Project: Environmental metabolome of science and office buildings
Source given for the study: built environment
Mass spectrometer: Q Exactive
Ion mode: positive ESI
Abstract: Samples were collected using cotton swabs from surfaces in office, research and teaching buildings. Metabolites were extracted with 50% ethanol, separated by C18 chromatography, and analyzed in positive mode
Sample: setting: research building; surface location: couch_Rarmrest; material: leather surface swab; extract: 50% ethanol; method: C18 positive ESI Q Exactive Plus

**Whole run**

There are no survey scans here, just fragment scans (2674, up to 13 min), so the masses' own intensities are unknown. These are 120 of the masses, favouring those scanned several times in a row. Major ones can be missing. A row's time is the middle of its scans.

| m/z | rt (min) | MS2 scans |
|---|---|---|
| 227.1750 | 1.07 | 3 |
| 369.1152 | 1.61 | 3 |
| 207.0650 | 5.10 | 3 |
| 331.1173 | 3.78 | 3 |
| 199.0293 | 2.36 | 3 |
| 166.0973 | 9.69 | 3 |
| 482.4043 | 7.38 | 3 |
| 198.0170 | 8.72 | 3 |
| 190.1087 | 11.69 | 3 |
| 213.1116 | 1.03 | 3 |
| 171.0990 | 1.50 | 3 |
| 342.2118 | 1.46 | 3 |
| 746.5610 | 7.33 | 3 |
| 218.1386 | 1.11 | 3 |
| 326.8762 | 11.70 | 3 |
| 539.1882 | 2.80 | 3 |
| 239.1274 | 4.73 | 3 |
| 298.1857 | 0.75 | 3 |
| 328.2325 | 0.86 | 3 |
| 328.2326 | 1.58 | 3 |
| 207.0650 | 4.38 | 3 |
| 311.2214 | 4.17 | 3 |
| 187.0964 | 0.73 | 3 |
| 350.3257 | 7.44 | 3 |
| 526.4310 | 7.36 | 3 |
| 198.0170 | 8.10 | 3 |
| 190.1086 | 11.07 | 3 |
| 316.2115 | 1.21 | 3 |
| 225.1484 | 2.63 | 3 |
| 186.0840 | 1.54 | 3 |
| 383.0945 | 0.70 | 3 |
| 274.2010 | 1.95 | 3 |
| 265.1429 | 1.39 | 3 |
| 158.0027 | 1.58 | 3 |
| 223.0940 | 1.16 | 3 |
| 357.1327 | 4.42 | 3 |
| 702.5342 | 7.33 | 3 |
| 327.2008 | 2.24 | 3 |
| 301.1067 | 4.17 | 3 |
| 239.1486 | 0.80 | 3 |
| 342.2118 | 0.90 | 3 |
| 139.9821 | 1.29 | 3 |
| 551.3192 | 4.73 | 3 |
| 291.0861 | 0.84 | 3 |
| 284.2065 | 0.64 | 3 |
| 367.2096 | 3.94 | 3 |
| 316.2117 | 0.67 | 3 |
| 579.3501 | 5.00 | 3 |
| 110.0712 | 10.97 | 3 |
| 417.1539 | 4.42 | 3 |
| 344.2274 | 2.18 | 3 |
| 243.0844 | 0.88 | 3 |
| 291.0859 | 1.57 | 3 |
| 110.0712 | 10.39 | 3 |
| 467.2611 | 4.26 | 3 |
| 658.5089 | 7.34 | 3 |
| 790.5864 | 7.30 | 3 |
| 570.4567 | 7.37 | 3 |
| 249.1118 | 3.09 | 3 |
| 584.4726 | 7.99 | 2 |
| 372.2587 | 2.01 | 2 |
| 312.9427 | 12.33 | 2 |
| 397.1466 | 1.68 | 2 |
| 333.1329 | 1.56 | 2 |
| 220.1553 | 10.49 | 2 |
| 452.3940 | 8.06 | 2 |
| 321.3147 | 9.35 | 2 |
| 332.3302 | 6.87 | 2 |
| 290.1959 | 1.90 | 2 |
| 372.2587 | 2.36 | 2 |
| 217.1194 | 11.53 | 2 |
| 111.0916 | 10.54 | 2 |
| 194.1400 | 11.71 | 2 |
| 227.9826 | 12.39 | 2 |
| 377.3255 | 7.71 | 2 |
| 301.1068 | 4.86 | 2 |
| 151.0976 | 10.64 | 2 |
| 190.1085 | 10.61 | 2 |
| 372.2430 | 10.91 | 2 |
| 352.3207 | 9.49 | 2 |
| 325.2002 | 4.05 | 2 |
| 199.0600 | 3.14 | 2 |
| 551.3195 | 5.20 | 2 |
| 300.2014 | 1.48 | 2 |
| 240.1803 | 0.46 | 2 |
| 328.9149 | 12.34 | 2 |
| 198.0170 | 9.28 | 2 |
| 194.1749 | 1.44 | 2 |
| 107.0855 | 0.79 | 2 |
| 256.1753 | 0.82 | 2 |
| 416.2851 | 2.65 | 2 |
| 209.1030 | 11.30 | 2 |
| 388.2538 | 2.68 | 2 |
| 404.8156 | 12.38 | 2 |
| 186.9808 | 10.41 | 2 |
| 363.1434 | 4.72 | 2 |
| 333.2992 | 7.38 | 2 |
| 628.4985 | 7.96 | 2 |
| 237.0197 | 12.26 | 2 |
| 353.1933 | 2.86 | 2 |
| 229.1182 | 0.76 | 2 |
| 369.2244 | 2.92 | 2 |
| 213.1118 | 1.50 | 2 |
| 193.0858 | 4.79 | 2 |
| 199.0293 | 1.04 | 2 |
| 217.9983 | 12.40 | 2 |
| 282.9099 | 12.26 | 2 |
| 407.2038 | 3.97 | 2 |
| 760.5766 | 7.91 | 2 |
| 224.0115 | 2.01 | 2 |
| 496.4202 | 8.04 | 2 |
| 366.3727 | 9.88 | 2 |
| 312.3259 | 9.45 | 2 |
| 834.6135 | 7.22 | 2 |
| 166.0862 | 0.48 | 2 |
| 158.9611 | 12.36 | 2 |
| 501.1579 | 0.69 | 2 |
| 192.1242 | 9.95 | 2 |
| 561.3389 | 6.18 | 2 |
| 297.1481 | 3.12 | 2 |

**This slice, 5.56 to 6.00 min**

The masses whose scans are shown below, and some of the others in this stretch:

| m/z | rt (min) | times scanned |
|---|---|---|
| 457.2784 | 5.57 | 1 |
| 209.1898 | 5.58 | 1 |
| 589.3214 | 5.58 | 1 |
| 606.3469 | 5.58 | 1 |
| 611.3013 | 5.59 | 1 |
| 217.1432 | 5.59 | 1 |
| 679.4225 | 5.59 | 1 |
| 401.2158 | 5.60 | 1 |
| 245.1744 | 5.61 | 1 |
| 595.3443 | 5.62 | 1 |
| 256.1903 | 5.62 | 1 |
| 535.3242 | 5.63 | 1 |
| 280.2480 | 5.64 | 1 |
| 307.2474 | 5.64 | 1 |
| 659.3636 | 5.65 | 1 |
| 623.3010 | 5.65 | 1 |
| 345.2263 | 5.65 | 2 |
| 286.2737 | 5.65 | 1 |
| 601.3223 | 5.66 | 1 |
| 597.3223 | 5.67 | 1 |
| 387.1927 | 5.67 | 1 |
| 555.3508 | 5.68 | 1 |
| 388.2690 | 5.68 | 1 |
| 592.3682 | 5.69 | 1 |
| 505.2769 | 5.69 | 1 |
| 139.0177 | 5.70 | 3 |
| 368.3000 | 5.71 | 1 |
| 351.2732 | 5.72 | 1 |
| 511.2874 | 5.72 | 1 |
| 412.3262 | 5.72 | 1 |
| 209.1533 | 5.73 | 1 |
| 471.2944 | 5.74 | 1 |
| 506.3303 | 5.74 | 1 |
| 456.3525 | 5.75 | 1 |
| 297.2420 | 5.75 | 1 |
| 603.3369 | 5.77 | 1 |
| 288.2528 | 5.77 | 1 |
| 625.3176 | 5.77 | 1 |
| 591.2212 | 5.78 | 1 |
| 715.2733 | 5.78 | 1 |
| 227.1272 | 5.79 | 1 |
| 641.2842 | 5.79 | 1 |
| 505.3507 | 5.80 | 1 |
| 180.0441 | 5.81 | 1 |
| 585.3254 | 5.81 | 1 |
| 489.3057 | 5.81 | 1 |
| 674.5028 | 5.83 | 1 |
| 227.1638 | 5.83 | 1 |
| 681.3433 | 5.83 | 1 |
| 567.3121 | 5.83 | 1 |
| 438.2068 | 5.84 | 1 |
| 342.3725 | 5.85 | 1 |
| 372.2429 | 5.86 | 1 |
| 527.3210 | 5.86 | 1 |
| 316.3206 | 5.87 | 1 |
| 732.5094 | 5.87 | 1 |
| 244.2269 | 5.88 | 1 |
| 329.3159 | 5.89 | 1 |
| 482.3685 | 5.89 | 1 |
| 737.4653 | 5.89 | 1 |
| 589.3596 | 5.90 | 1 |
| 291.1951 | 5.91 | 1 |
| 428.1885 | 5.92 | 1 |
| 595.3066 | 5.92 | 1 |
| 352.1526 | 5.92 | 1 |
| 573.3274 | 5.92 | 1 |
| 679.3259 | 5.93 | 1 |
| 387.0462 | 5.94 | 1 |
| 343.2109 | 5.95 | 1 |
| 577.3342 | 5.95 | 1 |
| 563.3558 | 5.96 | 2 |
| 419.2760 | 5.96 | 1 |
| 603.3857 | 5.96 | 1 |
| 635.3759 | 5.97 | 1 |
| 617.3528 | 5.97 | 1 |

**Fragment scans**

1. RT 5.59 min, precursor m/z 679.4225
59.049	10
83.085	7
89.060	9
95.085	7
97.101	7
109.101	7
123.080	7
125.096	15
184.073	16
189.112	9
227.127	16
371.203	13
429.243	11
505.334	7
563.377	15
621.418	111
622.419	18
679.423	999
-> Small ions: 125.096 C8H13O+, 123.080 C8H11O+, 109.101 C8H13+, 97.101 C7H13+, 95.085 C7H11+, 89.060 C4H9O2+, 83.085 C6H11+, 59.049 C3H7O+.

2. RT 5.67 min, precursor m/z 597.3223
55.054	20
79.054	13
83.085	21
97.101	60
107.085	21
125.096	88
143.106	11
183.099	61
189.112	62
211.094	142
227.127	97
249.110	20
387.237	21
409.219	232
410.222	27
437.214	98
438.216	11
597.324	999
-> Best ion formula, uncertain: C29H50NaO11+.
Peak formulas, by exact mass:
  597.324: C29H50NaO11+ (precursor)
  437.214: C21H34NaO8+
  409.219: C20H34NaO7+
  387.237: C20H35O7+
  249.110: C12H18NaO4+
  227.127: C12H19O4+
  211.094: C9H16NaO4+
  189.112: C9H17O4+
  183.099: C8H16NaO3+
  143.106: C8H15O2+
  125.096: C8H13O+
  107.085: C8H11+
  97.101: C7H13+
  83.085: C6H11+
  79.054: C6H7+
  55.054: C4H7+

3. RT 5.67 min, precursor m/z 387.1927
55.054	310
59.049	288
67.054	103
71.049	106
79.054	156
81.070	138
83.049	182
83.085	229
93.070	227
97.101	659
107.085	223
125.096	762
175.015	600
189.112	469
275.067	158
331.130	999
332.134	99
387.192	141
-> Best ion formula, uncertain: C21H27N2O5+. This scan alone may not settle the call.
Peak formulas, by exact mass:
  387.192: C21H27N2O5+ (precursor)
  189.112: C9H17O4+
  125.096: C8H13O+
  107.085: C8H11+
  97.101: C7H13+
  93.070: C7H9+
  83.085: C6H11+
  83.049: C5H7O+
  81.070: C6H9+
  79.054: C6H7+
  71.049: C4H7O+
  67.054: C5H7+
  59.049: C3H7O+
  55.054: C4H7+

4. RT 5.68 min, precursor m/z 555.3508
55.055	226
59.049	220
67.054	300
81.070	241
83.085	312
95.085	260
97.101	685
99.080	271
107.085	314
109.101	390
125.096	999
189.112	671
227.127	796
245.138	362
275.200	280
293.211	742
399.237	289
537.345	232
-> Best ion formula, uncertain: C30H51O9+.
Peak formulas, by exact mass:
  399.237: C21H35O7+
  293.211: C18H29O3+
  275.200: C18H27O2+
  245.138: C12H21O5+
  227.127: C12H19O4+
  189.112: C9H17O4+
  125.096: C8H13O+
  109.101: C8H13+
  107.085: C8H11+
  99.080: C6H11O+
  97.101: C7H13+
  95.085: C7H11+
  83.085: C6H11+
  81.070: C6H9+
  67.054: C5H7+
  59.049: C3H7O+
  55.055: C4H7+

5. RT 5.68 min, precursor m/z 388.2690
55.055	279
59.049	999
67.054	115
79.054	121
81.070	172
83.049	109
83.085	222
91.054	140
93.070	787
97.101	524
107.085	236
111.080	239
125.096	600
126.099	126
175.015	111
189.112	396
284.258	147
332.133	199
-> C20H38NO6+; most likely C20H34O6 as [M+NH4]+. No structure assigned.
Peak formulas, by exact mass:
  284.258: C17H34NO2+
  189.112: C9H17O4+
  125.096: C8H13O+
  111.080: C7H11O+
  107.085: C8H11+
  97.101: C7H13+
  93.070: C7H9+
  91.054: C7H7+
  83.085: C6H11+
  83.049: C5H7O+
  81.070: C6H9+
  79.054: C6H7+
  67.054: C5H7+
  59.049: C3H7O+
  55.055: C4H7+

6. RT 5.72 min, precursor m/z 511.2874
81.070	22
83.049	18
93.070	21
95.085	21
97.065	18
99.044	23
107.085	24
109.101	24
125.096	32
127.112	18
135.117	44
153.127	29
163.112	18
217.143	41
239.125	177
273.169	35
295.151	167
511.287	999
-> Best ion formula, uncertain: C25H44NaO9+.
Peak formulas, by exact mass:
  511.287: C25H44NaO9+ (precursor)
  295.151: C14H24NaO5+
  273.169: C14H25O5+
  239.125: C11H20NaO4+
  217.143: C11H21O4+
  163.112: C11H15O+
  153.127: C10H17O+
  135.117: C10H15+
  127.112: C8H15O+
  125.096: C8H13O+
  109.101: C8H13+
  107.085: C8H11+
  99.044: C5H7O2+
  97.065: C6H9O+
  95.085: C7H11+
  93.070: C7H9+
  83.049: C5H7O+
  81.070: C6H9+

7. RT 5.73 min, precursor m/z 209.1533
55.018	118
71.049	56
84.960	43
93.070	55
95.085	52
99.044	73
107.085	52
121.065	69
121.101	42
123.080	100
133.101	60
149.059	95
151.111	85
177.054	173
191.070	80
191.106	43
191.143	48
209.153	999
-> Composition C13H21O2+; not identified further.
Peak formulas, by exact mass:
  209.153: C13H21O2+ (precursor)
  191.143: C13H19O+
  151.111: C10H15O+
  133.101: C10H13+
  123.080: C8H11O+
  121.101: C9H13+
  121.065: C8H9O+
  107.085: C8H11+
  99.044: C5H7O2+
  95.085: C7H11+
  93.070: C7H9+
  71.049: C4H7O+
  55.018: C3H3O+

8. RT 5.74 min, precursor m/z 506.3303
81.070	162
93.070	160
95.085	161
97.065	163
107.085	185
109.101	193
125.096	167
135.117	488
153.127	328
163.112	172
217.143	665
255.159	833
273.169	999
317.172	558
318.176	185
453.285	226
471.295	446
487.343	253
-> Best ion formula, uncertain: C23H49NNaO9+. This ion alone may not settle the call.
Peak formulas, by exact mass:
  273.169: C14H25O5+
  255.159: C14H23O4+
  217.143: C11H21O4+
  163.112: C11H15O+
  153.127: C10H17O+
  135.117: C10H15+
  125.096: C8H13O+
  109.101: C8H13+
  107.085: C8H11+
  97.065: C6H9O+
  95.085: C7H11+
  93.070: C7H9+
  81.070: C6H9+

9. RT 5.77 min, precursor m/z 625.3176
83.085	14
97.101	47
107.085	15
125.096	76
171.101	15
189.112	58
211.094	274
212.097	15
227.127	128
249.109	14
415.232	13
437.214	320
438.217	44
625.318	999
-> Best ion formula, uncertain: C30H50NaO12+.
Peak formulas, by exact mass:
  625.318: C30H50NaO12+ (precursor)
  437.214: C21H34NaO8+
  415.232: C21H35O8+
  249.109: C12H18NaO4+
  227.127: C12H19O4+
  211.094: C9H16NaO4+
  189.112: C9H17O4+
  171.101: C9H15O3+
  125.096: C8H13O+
  107.085: C8H11+
  97.101: C7H13+
  83.085: C6H11+

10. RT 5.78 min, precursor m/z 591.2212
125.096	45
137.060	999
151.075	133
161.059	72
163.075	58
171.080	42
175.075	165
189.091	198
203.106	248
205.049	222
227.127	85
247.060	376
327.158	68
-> Ranked ion formulas (unconfirmed): C33H35O10+, score 0.70. If right, neutral C33H34O10, [M+H]+. If C33H35O10+: assigned product ions: 327.158 C20H23O4+, 247.060 C13H11O5+, 227.127 C12H19O4+, 205.049 C11H9O4+, 203.106 C13H15O2+, 189.091 C12H13O2+, 175.075 C11H11O2+, 171.080 C12H11O+, 163.075 C10H11O2+, 161.059 C10H9O2+, 151.075 C9H11O2+, 137.060 C8H9O2+, 125.096 C8H13O+.

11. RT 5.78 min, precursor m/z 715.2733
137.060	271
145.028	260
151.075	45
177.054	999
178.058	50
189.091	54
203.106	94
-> Best ion formula, uncertain: C40H43O12+. Likely class: Dibenzylbutane lignans.
Peak formulas, by exact mass:
  203.106: C13H15O2+
  189.091: C12H13O2+
  177.054: C10H9O3+
  151.075: C9H11O2+
  145.028: C9H5O2+
  137.060: C8H9O2+

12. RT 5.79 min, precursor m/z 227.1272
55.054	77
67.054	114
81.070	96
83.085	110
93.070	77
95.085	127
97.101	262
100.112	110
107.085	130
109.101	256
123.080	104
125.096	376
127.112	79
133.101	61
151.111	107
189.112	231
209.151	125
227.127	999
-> C12H19O4+; most likely C12H18O4 as [M+H]+. No structure assigned.
Peak formulas, by exact mass:
  227.127: C12H19O4+ (precursor)
  189.112: C9H17O4+
  151.111: C10H15O+
  133.101: C10H13+
  127.112: C8H15O+
  125.096: C8H13O+
  123.080: C8H11O+
  109.101: C8H13+
  107.085: C8H11+
  97.101: C7H13+
  95.085: C7H11+
  93.070: C7H9+
  83.085: C6H11+
  81.070: C6H9+
  67.054: C5H7+
  55.054: C4H7+

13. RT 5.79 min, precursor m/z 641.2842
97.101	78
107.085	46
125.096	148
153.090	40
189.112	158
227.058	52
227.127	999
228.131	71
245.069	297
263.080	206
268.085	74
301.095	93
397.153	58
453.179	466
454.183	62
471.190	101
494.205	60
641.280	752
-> Small ions: 125.096 C8H13O+, 97.101 C7H13+.

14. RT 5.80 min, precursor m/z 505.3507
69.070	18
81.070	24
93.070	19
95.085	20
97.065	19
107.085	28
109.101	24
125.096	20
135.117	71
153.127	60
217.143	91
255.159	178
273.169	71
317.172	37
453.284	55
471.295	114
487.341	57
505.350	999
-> Best ion formula, uncertain: C30H49O6+. This ion alone may not settle the call.
Peak formulas, by exact mass:
  505.350: C30H49O6+ (precursor)
  487.341: C30H47O5+
  273.169: C14H25O5+
  255.159: C14H23O4+
  217.143: C11H21O4+
  153.127: C10H17O+
  135.117: C10H15+
  125.096: C8H13O+
  109.101: C8H13+
  107.085: C8H11+
  97.065: C6H9O+
  95.085: C7H11+
  93.070: C7H9+
  81.070: C6H9+
  69.070: C5H9+

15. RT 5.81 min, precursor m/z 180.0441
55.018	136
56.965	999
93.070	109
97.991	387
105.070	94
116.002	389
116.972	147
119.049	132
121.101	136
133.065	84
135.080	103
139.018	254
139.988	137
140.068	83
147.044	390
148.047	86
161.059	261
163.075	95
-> Small ions: 105.070 C8H9+, 55.018 C3H3O+.

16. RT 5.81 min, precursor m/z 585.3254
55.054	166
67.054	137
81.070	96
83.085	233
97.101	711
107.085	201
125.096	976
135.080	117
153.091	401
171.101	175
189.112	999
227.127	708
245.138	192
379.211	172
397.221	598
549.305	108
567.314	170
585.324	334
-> Best ion formula, uncertain: C30H49O11+.
Peak formulas, by exact mass:
  585.324: C30H49O11+ (precursor)
  567.314: C30H47O10+
  549.305: C30H45O9+
  397.221: C21H33O7+
  379.211: C21H31O6+
  245.138: C12H21O5+
  227.127: C12H19O4+
  189.112: C9H17O4+
  171.101: C9H15O3+
  153.091: C9H13O2+
  135.080: C9H11O+
  125.096: C8H13O+
  107.085: C8H11+
  97.101: C7H13+
  83.085: C6H11+
  81.070: C6H9+
  67.054: C5H7+
  55.054: C4H7+

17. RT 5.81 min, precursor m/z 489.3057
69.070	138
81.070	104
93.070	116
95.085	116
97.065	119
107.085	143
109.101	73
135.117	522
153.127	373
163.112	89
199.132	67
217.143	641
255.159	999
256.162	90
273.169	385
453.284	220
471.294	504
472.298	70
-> Best ion formula, uncertain: C25H45O9+.
Peak formulas, by exact mass:
  471.294: C25H43O8+
  453.284: C25H41O7+
  273.169: C14H25O5+
  255.159: C14H23O4+
  217.143: C11H21O4+
  199.132: C11H19O3+
  163.112: C11H15O+
  153.127: C10H17O+
  135.117: C10H15+
  109.101: C8H13+
  107.085: C8H11+
  97.065: C6H9O+
  95.085: C7H11+
  93.070: C7H9+
  81.070: C6H9+
  69.070: C5H9+

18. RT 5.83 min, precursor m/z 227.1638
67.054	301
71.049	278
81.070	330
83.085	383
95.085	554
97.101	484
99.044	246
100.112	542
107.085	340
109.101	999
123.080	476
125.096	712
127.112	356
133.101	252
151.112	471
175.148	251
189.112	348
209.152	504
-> C13H23O3+; most likely C13H22O3 as [M+H]+. No structure assigned.
Peak formulas, by exact mass:
  151.112: C10H15O+
  133.101: C10H13+
  127.112: C8H15O+
  125.096: C8H13O+
  123.080: C8H11O+
  109.101: C8H13+
  107.085: C8H11+
  99.044: C5H7O2+
  97.101: C7H13+
  95.085: C7H11+
  83.085: C6H11+
  81.070: C6H9+
  71.049: C4H7O+
  67.054: C5H7+

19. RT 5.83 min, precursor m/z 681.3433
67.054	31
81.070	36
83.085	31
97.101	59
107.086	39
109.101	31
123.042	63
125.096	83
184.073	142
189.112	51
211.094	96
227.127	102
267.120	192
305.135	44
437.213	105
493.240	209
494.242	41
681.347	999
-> Small ions: 125.096 C8H13O+, 109.101 C8H13+, 107.086 C8H11+, 97.101 C7H13+, 83.085 C6H11+, 81.070 C6H9+, 67.054 C5H7+.

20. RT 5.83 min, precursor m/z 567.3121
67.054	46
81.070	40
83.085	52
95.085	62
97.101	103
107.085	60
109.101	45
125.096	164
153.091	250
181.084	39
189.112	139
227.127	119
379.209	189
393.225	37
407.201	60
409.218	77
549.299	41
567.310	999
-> Best ion formula, uncertain: C28H48NaO10+. This ion alone may not settle the call.
Peak formulas, by exact mass:
  567.310: C28H48NaO10+ (precursor)
  409.218: C20H34NaO7+
  393.225: C20H34NaO6+
  379.209: C19H32NaO6+
  227.127: C12H19O4+
  189.112: C9H17O4+
  181.084: C8H14NaO3+
  153.091: C9H13O2+
  125.096: C8H13O+
  109.101: C8H13+
  107.085: C8H11+
  97.101: C7H13+
  95.085: C7H11+
  83.085: C6H11+
  81.070: C6H9+
  67.054: C5H7+

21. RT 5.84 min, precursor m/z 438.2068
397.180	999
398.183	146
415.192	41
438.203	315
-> Ranked ion formulas (unconfirmed): C29H28NO3+, score 0.09.

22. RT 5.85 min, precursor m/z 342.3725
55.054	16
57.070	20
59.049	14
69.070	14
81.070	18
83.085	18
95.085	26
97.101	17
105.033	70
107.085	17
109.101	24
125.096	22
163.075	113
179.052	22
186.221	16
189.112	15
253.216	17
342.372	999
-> Best ion formula, uncertain: C22H48NO+.

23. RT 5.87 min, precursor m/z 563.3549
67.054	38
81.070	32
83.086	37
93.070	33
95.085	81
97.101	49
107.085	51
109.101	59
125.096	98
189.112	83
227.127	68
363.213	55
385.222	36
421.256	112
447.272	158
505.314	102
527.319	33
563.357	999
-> Best ion formula, uncertain: C30H52NaO8+.
Peak formulas, by exact mass:
  563.357: C30H52NaO8+ (precursor)
  447.272: C24H40NaO6+
  421.256: C22H38NaO6+
  385.222: C20H33O7+
  363.213: C19H32NaO5+
  227.127: C12H19O4+
  189.112: C9H17O4+
  125.096: C8H13O+
  109.101: C8H13+
  107.085: C8H11+
  97.101: C7H13+
  95.085: C7H11+
  93.070: C7H9+
  83.086: C6H11+
  81.070: C6H9+
  67.054: C5H7+

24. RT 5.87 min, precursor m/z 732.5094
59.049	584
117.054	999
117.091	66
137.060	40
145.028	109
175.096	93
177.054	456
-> Small ions: 117.091 C6H13O2+, 117.054 C5H9O3+, 59.049 C3H7O+.

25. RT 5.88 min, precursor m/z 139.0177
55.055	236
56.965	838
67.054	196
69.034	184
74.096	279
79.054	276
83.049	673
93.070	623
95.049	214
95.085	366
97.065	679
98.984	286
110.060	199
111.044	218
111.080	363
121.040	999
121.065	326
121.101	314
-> Small ions: 55.055 C4H7+.

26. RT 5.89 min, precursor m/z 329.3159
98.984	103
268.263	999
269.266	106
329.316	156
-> [M+H]+ of C19H40N2O2; a weak lead is N,N-dimethyl-3-(tetradecanoylamino)propan-1-amine oxide, CCCCCCCCCCCCCC(=O)NCCC[N+](C)(C)[O-] or something close to it.
Peak formulas, by exact mass:
  329.316: C19H41N2O2+ (precursor)
  268.263: C17H34NO+

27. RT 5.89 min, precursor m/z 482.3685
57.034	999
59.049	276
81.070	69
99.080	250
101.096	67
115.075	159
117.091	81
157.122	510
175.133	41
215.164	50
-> C24H52NO8+; most likely C24H48O8 as [M+NH4]+. No structure assigned. Likely class: Organooxygen compounds.
Peak formulas, by exact mass:
  215.164: C12H23O3+
  175.133: C9H19O3+
  157.122: C9H17O2+
  117.091: C6H13O2+
  115.075: C6H11O2+
  101.096: C6H13O+
  99.080: C6H11O+
  81.070: C6H9+
  59.049: C3H7O+
  57.034: C3H5O+
Candidates for C24H48O8 [M+NH4]+, with the chance of each:
  C=CCOCC(C)OCC(C)OCC(C)OCC(C)OCC(C)OCC(C)OCC(C)O (in silico) 0.22
  other 0.78

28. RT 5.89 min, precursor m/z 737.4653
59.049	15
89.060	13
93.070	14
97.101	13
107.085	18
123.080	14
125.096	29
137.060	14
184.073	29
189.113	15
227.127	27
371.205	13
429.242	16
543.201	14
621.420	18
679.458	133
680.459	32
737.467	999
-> Small ions: 137.060 C8H9O2+, 125.096 C8H13O+, 123.080 C8H11O+, 107.085 C8H11+, 97.101 C7H13+, 93.070 C7H9+, 89.060 C4H9O2+, 59.049 C3H7O+.

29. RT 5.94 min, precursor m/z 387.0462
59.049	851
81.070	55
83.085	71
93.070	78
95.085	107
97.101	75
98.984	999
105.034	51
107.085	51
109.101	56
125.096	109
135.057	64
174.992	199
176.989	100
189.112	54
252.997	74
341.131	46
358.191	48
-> Ranked ion formulas (unconfirmed): C9H17N4O9P2+, score 0.13. Small ions: 125.096 C8H13O+, 109.101 C8H13+, 107.085 C8H11+, 97.101 C7H13+, 95.085 C7H11+, 93.070 C7H9+, 83.085 C6H11+, 81.070 C6H9+, 59.049 C3H7O+.

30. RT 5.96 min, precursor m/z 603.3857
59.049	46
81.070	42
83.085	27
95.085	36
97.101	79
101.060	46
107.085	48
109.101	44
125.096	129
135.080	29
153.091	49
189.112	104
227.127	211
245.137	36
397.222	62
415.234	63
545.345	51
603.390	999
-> Small ions: 153.091 C9H13O2+, 135.080 C9H11O+, 125.096 C8H13O+, 109.101 C8H13+, 107.085 C8H11+, 101.060 C5H9O2+, 97.101 C7H13+, 95.085 C7H11+, 83.085 C6H11+, 81.070 C6H9+, 59.049 C3H7O+.

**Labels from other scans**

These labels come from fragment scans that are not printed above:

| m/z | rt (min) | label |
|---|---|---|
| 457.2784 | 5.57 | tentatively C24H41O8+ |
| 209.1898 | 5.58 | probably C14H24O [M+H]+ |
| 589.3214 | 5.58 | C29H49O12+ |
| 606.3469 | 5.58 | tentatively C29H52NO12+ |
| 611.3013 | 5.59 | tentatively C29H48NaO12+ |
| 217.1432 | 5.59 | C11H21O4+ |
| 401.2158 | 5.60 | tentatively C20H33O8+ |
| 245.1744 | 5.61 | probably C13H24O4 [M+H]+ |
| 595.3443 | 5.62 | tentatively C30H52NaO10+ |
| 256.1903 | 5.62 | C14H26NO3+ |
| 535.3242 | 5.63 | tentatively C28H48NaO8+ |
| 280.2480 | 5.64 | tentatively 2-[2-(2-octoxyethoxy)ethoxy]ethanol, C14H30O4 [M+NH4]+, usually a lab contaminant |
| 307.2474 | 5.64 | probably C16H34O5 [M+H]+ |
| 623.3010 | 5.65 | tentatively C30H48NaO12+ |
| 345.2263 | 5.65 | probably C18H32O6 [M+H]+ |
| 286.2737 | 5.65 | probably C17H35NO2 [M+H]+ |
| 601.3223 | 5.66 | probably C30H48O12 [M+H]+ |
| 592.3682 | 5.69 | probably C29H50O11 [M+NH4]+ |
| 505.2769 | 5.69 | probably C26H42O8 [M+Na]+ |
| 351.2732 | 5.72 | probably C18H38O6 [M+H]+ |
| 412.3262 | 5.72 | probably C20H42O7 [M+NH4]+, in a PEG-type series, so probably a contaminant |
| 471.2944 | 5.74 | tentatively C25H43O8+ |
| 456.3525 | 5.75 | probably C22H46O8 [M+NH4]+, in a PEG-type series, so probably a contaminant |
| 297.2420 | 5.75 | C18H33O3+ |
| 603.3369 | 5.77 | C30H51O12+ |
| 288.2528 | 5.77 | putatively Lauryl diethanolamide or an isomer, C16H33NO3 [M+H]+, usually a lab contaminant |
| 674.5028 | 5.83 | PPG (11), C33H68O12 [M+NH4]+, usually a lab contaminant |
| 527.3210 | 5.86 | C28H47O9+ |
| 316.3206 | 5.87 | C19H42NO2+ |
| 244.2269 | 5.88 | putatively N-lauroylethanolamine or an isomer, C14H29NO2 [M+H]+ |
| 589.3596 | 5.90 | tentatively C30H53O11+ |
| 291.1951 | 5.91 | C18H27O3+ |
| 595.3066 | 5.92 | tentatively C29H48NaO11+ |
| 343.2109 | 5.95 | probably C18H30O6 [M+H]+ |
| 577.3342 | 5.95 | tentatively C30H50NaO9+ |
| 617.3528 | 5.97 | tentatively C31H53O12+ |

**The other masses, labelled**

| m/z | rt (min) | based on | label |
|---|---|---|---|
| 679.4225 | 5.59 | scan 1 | unassigned |
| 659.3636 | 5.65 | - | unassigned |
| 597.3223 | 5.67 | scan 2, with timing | probably [M+Na]+ of the molecule that gives 592.3682 (C29H50O11) |
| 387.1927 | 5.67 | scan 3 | tentatively C21H27N2O5+ |
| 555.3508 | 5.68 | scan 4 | tentatively C30H51O9+ |
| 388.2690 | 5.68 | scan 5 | probably C20H34O6 [M+NH4]+ |
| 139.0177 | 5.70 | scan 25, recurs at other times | unassigned (perhaps background, or a peak's tail) |
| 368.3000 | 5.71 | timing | probably [M+NH4]+ of the molecule that gives 351.2732 (C18H38O6) |
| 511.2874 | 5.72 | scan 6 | tentatively C25H44NaO9+ |
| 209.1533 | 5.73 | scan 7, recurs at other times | C13H21O2+ (perhaps background, or a peak's tail) |
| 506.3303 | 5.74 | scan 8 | tentatively C23H49NNaO9+ |
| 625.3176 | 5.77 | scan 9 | tentatively C30H50NaO12+ |
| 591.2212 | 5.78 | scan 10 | unassigned |
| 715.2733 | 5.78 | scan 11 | tentatively C40H43O12+ |
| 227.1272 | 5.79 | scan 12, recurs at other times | probably C12H18O4 [M+H]+ (perhaps background, or a peak's tail) |
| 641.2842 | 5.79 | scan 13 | unassigned |
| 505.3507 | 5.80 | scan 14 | tentatively C30H49O6+ |
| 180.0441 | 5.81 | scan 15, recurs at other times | unassigned (perhaps background, or a peak's tail) |
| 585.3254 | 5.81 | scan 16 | tentatively C30H49O11+ |
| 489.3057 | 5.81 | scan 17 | tentatively C25H45O9+ |
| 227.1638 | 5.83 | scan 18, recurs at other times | probably C13H22O3 [M+H]+ (perhaps background, or a peak's tail) |
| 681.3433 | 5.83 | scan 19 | unassigned |
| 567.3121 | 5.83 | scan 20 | tentatively C28H48NaO10+ |
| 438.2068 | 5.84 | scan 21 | unassigned |
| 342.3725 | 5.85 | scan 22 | tentatively C22H48NO+ |
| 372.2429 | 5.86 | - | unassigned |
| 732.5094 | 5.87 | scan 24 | unassigned |
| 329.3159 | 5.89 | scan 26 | tentatively N,N-dimethyl-3-(tetradecanoylamino)propan-1-amine oxide or an isomer, C19H40N2O2 [M+H]+, usually a lab contaminant |
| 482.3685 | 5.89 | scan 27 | probably C24H48O8 [M+NH4]+ |
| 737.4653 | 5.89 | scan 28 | unassigned |
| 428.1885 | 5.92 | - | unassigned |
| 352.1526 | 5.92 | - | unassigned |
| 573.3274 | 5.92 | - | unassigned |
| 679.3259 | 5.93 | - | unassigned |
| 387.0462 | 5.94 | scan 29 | unassigned |
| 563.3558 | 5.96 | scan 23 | tentatively C30H52NaO8+ |
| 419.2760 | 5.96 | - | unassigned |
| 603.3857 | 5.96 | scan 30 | unassigned |
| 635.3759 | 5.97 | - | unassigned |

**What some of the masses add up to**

- At 5.69 min, 2 masses probably come from one molecule, C29H50O11: 592.3682 [M+NH4]+ and 597.3223 [M+Na]+.
- At 5.72 min, 2 masses probably come from one molecule, C18H38O6: 351.2732 [M+H]+ and 368.3000 [M+NH4]+.